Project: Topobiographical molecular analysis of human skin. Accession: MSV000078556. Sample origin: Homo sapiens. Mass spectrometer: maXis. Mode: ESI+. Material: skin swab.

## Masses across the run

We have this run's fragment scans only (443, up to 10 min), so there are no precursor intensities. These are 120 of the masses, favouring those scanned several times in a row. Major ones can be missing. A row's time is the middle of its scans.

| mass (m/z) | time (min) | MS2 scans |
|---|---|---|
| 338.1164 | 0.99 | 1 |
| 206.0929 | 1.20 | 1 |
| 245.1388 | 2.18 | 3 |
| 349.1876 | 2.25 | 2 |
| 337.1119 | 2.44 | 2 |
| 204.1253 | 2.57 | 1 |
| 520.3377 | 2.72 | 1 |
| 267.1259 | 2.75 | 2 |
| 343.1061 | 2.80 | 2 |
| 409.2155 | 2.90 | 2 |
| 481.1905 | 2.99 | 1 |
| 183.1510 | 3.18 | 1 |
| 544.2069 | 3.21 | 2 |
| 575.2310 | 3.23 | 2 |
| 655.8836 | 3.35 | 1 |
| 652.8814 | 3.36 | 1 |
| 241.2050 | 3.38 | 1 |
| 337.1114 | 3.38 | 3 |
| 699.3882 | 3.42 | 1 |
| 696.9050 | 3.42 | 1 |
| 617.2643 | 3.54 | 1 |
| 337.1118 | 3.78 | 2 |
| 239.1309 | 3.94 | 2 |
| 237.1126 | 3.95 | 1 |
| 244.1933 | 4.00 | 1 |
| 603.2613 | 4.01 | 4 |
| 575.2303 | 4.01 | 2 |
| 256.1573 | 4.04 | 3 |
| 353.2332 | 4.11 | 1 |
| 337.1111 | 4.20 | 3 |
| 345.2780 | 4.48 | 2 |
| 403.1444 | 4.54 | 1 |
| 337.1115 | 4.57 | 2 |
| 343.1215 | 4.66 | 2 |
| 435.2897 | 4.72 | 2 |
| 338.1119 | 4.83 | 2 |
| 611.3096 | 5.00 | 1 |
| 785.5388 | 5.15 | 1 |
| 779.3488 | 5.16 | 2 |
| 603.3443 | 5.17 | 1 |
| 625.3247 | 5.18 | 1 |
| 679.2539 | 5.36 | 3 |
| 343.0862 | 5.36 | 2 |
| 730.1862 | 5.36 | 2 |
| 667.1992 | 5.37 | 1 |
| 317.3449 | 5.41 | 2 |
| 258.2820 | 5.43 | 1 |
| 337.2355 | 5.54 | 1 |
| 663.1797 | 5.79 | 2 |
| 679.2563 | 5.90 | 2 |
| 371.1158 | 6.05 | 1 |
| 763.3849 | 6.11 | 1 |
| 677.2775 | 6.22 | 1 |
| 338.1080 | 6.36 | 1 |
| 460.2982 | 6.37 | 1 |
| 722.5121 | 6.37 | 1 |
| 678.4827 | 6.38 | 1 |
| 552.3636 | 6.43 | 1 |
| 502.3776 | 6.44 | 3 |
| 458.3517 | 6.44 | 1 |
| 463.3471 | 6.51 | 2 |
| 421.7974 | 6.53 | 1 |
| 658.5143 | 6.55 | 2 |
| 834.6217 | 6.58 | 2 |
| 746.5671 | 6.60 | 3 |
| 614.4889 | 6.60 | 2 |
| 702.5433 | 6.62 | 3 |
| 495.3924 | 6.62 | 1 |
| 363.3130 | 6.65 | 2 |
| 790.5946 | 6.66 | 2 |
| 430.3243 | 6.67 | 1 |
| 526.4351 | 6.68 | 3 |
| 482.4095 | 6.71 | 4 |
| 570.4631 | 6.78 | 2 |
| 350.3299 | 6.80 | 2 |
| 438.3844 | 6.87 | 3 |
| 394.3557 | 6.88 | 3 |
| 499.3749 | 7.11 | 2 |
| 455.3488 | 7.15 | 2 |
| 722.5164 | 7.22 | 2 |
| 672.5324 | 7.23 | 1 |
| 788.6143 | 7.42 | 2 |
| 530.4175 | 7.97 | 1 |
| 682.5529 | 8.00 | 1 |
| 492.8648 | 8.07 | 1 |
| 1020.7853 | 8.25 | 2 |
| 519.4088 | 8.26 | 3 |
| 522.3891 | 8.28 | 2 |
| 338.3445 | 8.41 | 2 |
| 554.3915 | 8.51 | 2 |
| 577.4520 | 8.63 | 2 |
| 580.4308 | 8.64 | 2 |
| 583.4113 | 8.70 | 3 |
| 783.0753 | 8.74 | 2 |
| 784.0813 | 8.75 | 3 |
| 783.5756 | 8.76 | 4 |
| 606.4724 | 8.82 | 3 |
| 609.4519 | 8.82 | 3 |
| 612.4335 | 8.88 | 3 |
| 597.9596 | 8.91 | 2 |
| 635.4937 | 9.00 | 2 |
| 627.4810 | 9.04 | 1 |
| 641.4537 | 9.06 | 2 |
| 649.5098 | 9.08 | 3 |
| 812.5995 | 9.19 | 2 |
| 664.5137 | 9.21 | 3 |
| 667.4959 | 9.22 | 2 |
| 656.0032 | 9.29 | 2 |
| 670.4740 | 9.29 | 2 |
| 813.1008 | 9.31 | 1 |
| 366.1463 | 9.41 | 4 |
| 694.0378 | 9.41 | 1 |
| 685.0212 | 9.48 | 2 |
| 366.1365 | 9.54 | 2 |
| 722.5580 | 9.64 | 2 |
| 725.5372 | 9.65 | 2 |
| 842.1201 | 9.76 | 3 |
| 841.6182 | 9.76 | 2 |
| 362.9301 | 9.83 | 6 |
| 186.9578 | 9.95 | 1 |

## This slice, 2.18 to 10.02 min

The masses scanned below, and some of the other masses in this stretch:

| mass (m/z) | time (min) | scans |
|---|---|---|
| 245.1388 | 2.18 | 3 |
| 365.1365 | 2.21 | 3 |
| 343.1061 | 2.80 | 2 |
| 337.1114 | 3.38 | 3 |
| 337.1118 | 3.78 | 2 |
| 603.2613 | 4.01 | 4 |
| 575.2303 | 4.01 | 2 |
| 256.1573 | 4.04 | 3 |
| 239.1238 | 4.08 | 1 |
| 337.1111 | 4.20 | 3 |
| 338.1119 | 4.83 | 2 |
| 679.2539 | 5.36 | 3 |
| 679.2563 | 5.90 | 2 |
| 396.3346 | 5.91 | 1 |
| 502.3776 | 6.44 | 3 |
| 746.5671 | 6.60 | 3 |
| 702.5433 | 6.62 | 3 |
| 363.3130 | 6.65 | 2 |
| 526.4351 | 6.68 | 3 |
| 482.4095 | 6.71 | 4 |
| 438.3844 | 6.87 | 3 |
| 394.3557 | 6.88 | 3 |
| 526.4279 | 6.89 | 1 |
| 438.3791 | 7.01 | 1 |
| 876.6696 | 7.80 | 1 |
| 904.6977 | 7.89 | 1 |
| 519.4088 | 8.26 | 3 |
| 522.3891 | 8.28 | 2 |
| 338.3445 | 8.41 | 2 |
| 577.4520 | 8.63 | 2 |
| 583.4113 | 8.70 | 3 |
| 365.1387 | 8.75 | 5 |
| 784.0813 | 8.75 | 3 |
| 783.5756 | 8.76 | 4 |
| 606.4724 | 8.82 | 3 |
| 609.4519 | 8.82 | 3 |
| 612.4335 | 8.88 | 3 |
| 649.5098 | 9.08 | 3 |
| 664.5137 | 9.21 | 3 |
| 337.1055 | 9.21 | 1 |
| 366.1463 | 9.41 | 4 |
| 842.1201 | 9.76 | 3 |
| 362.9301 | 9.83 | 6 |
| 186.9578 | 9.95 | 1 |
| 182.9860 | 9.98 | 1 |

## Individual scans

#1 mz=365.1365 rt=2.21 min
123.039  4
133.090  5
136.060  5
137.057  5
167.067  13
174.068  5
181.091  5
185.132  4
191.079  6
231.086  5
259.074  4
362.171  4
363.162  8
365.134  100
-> Composition C20H22NaO5+; not identified further. This ion alone may not settle the call. Estimated probability 0.92.
Peak formulas, by exact mass:
- 365.134 precursor
- 185.132 C14H17+ (C6H5NaO5 lost)
- 167.067 C7H12NaO3+ (C13H10O2 lost)
- 123.039 C5H8NaO2+

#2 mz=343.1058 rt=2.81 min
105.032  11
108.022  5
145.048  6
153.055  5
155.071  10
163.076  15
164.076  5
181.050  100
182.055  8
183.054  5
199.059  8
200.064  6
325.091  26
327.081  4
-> Composition C15H19O9+; not identified further. Estimated probability 1.00.
Peak formulas, by exact mass:
- 325.091 C15H17O8+ (H2O lost)
- 199.059 C9H11O5+ (C6H8O4 lost)
- 181.050 C9H9O4+ (C6H10O5 lost)
- 163.076 C10H11O2+ (C5H8O7 lost)
- 155.071 C8H11O3+ (C7H8O6 lost)
- 153.055 C8H9O3+ (C7H10O6 lost)
- 145.048 C6H9O4+ (C9H10O5 lost)
- 105.032 C7H5O+

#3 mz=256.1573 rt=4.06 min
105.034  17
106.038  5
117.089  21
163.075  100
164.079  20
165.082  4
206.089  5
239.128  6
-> Ion C13H22NO4+, likely [M+NH4]+ of C13H18O4; structure open. Estimated probability 0.96.
Peak formulas, by exact mass:
- 239.128 C13H19O4+ (NH3 lost)
- 163.075 C10H11O2+
- 117.089 C6H13O2+ (C7H9NO2 lost)
- 105.034 C7H5O+
Structure candidates for C13H18O4 [M+NH4]+, most likely first:
- 1-(2-hydroxypropoxy)propan-2-yl benzoate, CC(O)COCC(C)OC(=O)c1ccccc1: 0.28
- 1-(1-hydroxypropan-2-yloxy)propan-2-yl benzoate, CC(CO)OCC(C)OC(=O)c1ccccc1: 0.09
- 2-(2-hydroxypropoxy)propyl benzoate, CC(O)COC(C)COC(=O)c1ccccc1: 0.07
- 2-(1-hydroxypropan-2-yloxy)propyl benzoate, CC(CO)OC(C)COC(=O)c1ccccc1: 0.03
- none of these: 0.53

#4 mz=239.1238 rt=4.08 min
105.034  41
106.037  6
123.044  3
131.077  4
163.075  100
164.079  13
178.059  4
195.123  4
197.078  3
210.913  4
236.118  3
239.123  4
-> Ion C13H19O4+, likely [M+H]+ of C13H18O4; structure open. Estimated probability 0.98. Likely class: Benzene and substituted derivatives.
Peak formulas, by exact mass:
- 163.075 C10H11O2+ (C3H8O2 lost)
- 105.034 C7H5O+ (C6H14O3 lost)

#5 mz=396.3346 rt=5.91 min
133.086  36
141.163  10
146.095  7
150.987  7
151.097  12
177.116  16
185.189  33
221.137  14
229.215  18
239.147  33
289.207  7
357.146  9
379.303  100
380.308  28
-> Ion C20H46NO6+, likely [M+NH4]+ of C20H42O6; structure open. Estimated probability 0.92.
Peak formulas, by exact mass:
- 379.303 C20H43O6+ (NH3 lost)
- 239.147 C10H23O6+ (C10H23N lost)
- 185.189 C12H25O+
- 151.097 C6H15O4+
- 141.163 C10H21+
- 133.086 C6H13O3+
Structure candidates for C20H42O6 [M+NH4]+, most likely first:
- 2-[2-[2-[2-(2-decoxyethoxy)ethoxy]ethoxy]ethoxy]ethanol, CCCCCCCCCCOCCOCCOCCOCCOCCO: 0.35
- CC(C)CCCCCCCOCCOCCOCCOCCOCCO: 0.11
- CCCCCCC(C)CCOCCOCCOCCOCCOCCO: 0.05
- CCCCC(C)CCCCOCCOCCOCCOCCOCCO: 0.05
- CCCCCCCC(C)COCCOCCOCCOCCOCCO: 0.05
- none of these: 0.39

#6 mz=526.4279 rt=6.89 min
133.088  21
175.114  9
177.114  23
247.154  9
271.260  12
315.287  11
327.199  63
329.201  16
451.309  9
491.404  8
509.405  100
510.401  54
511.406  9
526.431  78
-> Composition C27H60NO8+; not identified further. Estimated probability 0.98. Likely class: Organooxygen compounds.
Peak formulas, by exact mass:
- 526.431 precursor
- 510.401 C26H56NO8+ (CH4 lost)
- 509.405 C27H57O8+ (NH3 lost)
- 327.199 C14H31O8+ (C13H29N lost)
- 271.260 C17H35O2+
- 247.154 C12H23O5+

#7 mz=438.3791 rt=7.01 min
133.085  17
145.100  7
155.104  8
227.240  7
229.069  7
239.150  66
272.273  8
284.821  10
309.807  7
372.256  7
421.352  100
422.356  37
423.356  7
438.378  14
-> Ion C23H52NO6+, likely [M+NH4]+ of C23H48O6; structure open. Estimated probability 0.92. Likely class: Organooxygen compounds.
Peak formulas, by exact mass:
- 438.378 precursor
- 421.352 C23H49O6+ (NH3 lost)
- 155.104 C9H15O2+
- 145.100 C11H13+
Structure candidates for C23H48O6 [M+NH4]+, most likely first:
- 2-[2-[2-[2-(2-tridecoxyethoxy)ethoxy]ethoxy]ethoxy]ethanol, CCCCCCCCCCCCCOCCOCCOCCOCCOCCO: 0.37
- CCCCCCCCCCC(C)COCCOCCOCCOCCOCCO (in silico): 0.03
- none of these: 0.60

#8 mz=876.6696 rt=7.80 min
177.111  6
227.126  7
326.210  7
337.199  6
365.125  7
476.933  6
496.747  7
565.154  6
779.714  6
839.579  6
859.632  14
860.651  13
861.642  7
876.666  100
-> Best ion formula, uncertain: C44H94NO15+. A better scan would help confirm this.

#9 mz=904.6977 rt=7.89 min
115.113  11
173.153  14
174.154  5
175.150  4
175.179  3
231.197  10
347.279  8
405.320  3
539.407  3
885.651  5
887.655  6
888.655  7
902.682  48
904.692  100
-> Best ion formula, uncertain: C46H98NO15+. This ion alone may not settle the call. Estimated probability 0.68.
Peak formulas, by exact mass:
- 904.692 precursor
- 888.655 C45H94NO15+ (CH4 lost)
- 887.655 C46H95O15+ (NH3 lost)
- 539.407 C28H59O9+
- 405.320 C22H45O6+
- 347.279 C19H39O5+
- 173.153 C10H21O2+
- 115.113 C7H15O+

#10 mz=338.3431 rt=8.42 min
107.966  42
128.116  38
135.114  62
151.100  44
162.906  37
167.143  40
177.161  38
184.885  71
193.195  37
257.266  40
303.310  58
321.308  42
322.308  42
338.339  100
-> Best ion formula, uncertain: C22H44NO+. A better scan would help confirm this.

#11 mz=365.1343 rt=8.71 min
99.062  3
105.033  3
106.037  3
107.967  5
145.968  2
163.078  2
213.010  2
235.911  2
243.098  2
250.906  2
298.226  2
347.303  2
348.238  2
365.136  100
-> Composition C20H22NaO5+; not identified further. This ion alone may not settle the call.

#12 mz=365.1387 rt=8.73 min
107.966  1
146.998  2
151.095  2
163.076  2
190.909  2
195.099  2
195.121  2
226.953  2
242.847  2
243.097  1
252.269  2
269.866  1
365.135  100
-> Best ion formula, uncertain: C20H22NaO5+. A better scan would help confirm this.

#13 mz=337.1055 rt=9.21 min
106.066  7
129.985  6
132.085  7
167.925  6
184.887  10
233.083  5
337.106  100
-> Composition C18H18NaO5+; not identified further. This ion alone may not settle the call.

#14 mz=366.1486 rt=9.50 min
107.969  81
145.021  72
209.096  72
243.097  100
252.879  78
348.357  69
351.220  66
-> Best ion formula, uncertain: C16H25NNaO7+. This ion alone may not settle the call.

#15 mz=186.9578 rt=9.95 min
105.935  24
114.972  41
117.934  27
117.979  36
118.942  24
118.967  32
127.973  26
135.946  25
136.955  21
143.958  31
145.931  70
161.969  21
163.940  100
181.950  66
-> Likely inorganic or metal-containing ion. A better scan would help confirm this. Estimated probability 0.75.

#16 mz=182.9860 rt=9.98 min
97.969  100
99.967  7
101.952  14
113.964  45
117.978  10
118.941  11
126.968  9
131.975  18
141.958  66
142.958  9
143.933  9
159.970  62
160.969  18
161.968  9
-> Likely inorganic or metal-containing ion. Estimated probability 0.80.

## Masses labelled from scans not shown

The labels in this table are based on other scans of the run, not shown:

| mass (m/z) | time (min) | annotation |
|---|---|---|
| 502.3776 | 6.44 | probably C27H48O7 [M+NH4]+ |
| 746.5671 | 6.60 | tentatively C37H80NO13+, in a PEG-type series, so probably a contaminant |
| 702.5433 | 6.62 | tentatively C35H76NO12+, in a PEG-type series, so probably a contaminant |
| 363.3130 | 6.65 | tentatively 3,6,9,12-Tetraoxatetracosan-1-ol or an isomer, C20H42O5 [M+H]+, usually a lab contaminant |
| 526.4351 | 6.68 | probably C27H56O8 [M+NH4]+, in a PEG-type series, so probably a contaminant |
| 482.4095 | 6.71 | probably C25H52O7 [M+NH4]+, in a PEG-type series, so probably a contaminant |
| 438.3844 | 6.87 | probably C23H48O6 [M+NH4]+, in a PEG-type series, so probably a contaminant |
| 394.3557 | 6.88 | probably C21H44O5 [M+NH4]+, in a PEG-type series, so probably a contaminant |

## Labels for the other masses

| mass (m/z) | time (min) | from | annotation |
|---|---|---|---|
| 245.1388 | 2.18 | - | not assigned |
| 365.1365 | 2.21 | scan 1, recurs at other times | probably C20H22NaO5+ (perhaps background, or a peak's tail) |
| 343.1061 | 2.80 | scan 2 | C15H19O9+ |
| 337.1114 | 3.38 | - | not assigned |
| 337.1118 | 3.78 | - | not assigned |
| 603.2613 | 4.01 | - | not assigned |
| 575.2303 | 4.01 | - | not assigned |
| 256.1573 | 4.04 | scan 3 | probably C13H18O4 [M+NH4]+ |
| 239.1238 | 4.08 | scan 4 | probably C13H18O4 [M+H]+ |
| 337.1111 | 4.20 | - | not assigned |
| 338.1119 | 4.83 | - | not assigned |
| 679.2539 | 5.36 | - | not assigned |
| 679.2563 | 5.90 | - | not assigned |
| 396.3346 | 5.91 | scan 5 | probably C20H42O6 [M+NH4]+ |
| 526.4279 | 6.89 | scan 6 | C27H60NO8+ |
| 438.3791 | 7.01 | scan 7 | probably C23H48O6 [M+NH4]+, in a PEG-type series, so probably a contaminant |
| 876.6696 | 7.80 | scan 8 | tentatively C44H94NO15+ |
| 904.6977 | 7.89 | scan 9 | tentatively C46H98NO15+ |
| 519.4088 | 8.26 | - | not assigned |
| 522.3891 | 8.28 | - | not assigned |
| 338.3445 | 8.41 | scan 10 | tentatively C22H44NO+ |
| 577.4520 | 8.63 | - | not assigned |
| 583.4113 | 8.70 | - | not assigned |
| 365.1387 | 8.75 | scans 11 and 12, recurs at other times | probably C20H22NaO5+ (perhaps background, or a peak's tail) |
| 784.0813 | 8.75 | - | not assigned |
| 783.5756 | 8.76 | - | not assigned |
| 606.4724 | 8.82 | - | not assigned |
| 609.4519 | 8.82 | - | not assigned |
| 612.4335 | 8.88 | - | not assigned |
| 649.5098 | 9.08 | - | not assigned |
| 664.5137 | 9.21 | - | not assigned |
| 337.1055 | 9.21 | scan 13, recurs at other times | probably C18H18NaO5+ (perhaps background, or a peak's tail) |
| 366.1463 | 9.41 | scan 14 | tentatively C16H25NNaO7+ |
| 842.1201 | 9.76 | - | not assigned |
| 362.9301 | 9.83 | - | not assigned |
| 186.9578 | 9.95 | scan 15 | probably an inorganic or metal-containing ion |
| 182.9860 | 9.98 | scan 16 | probably an inorganic or metal-containing ion |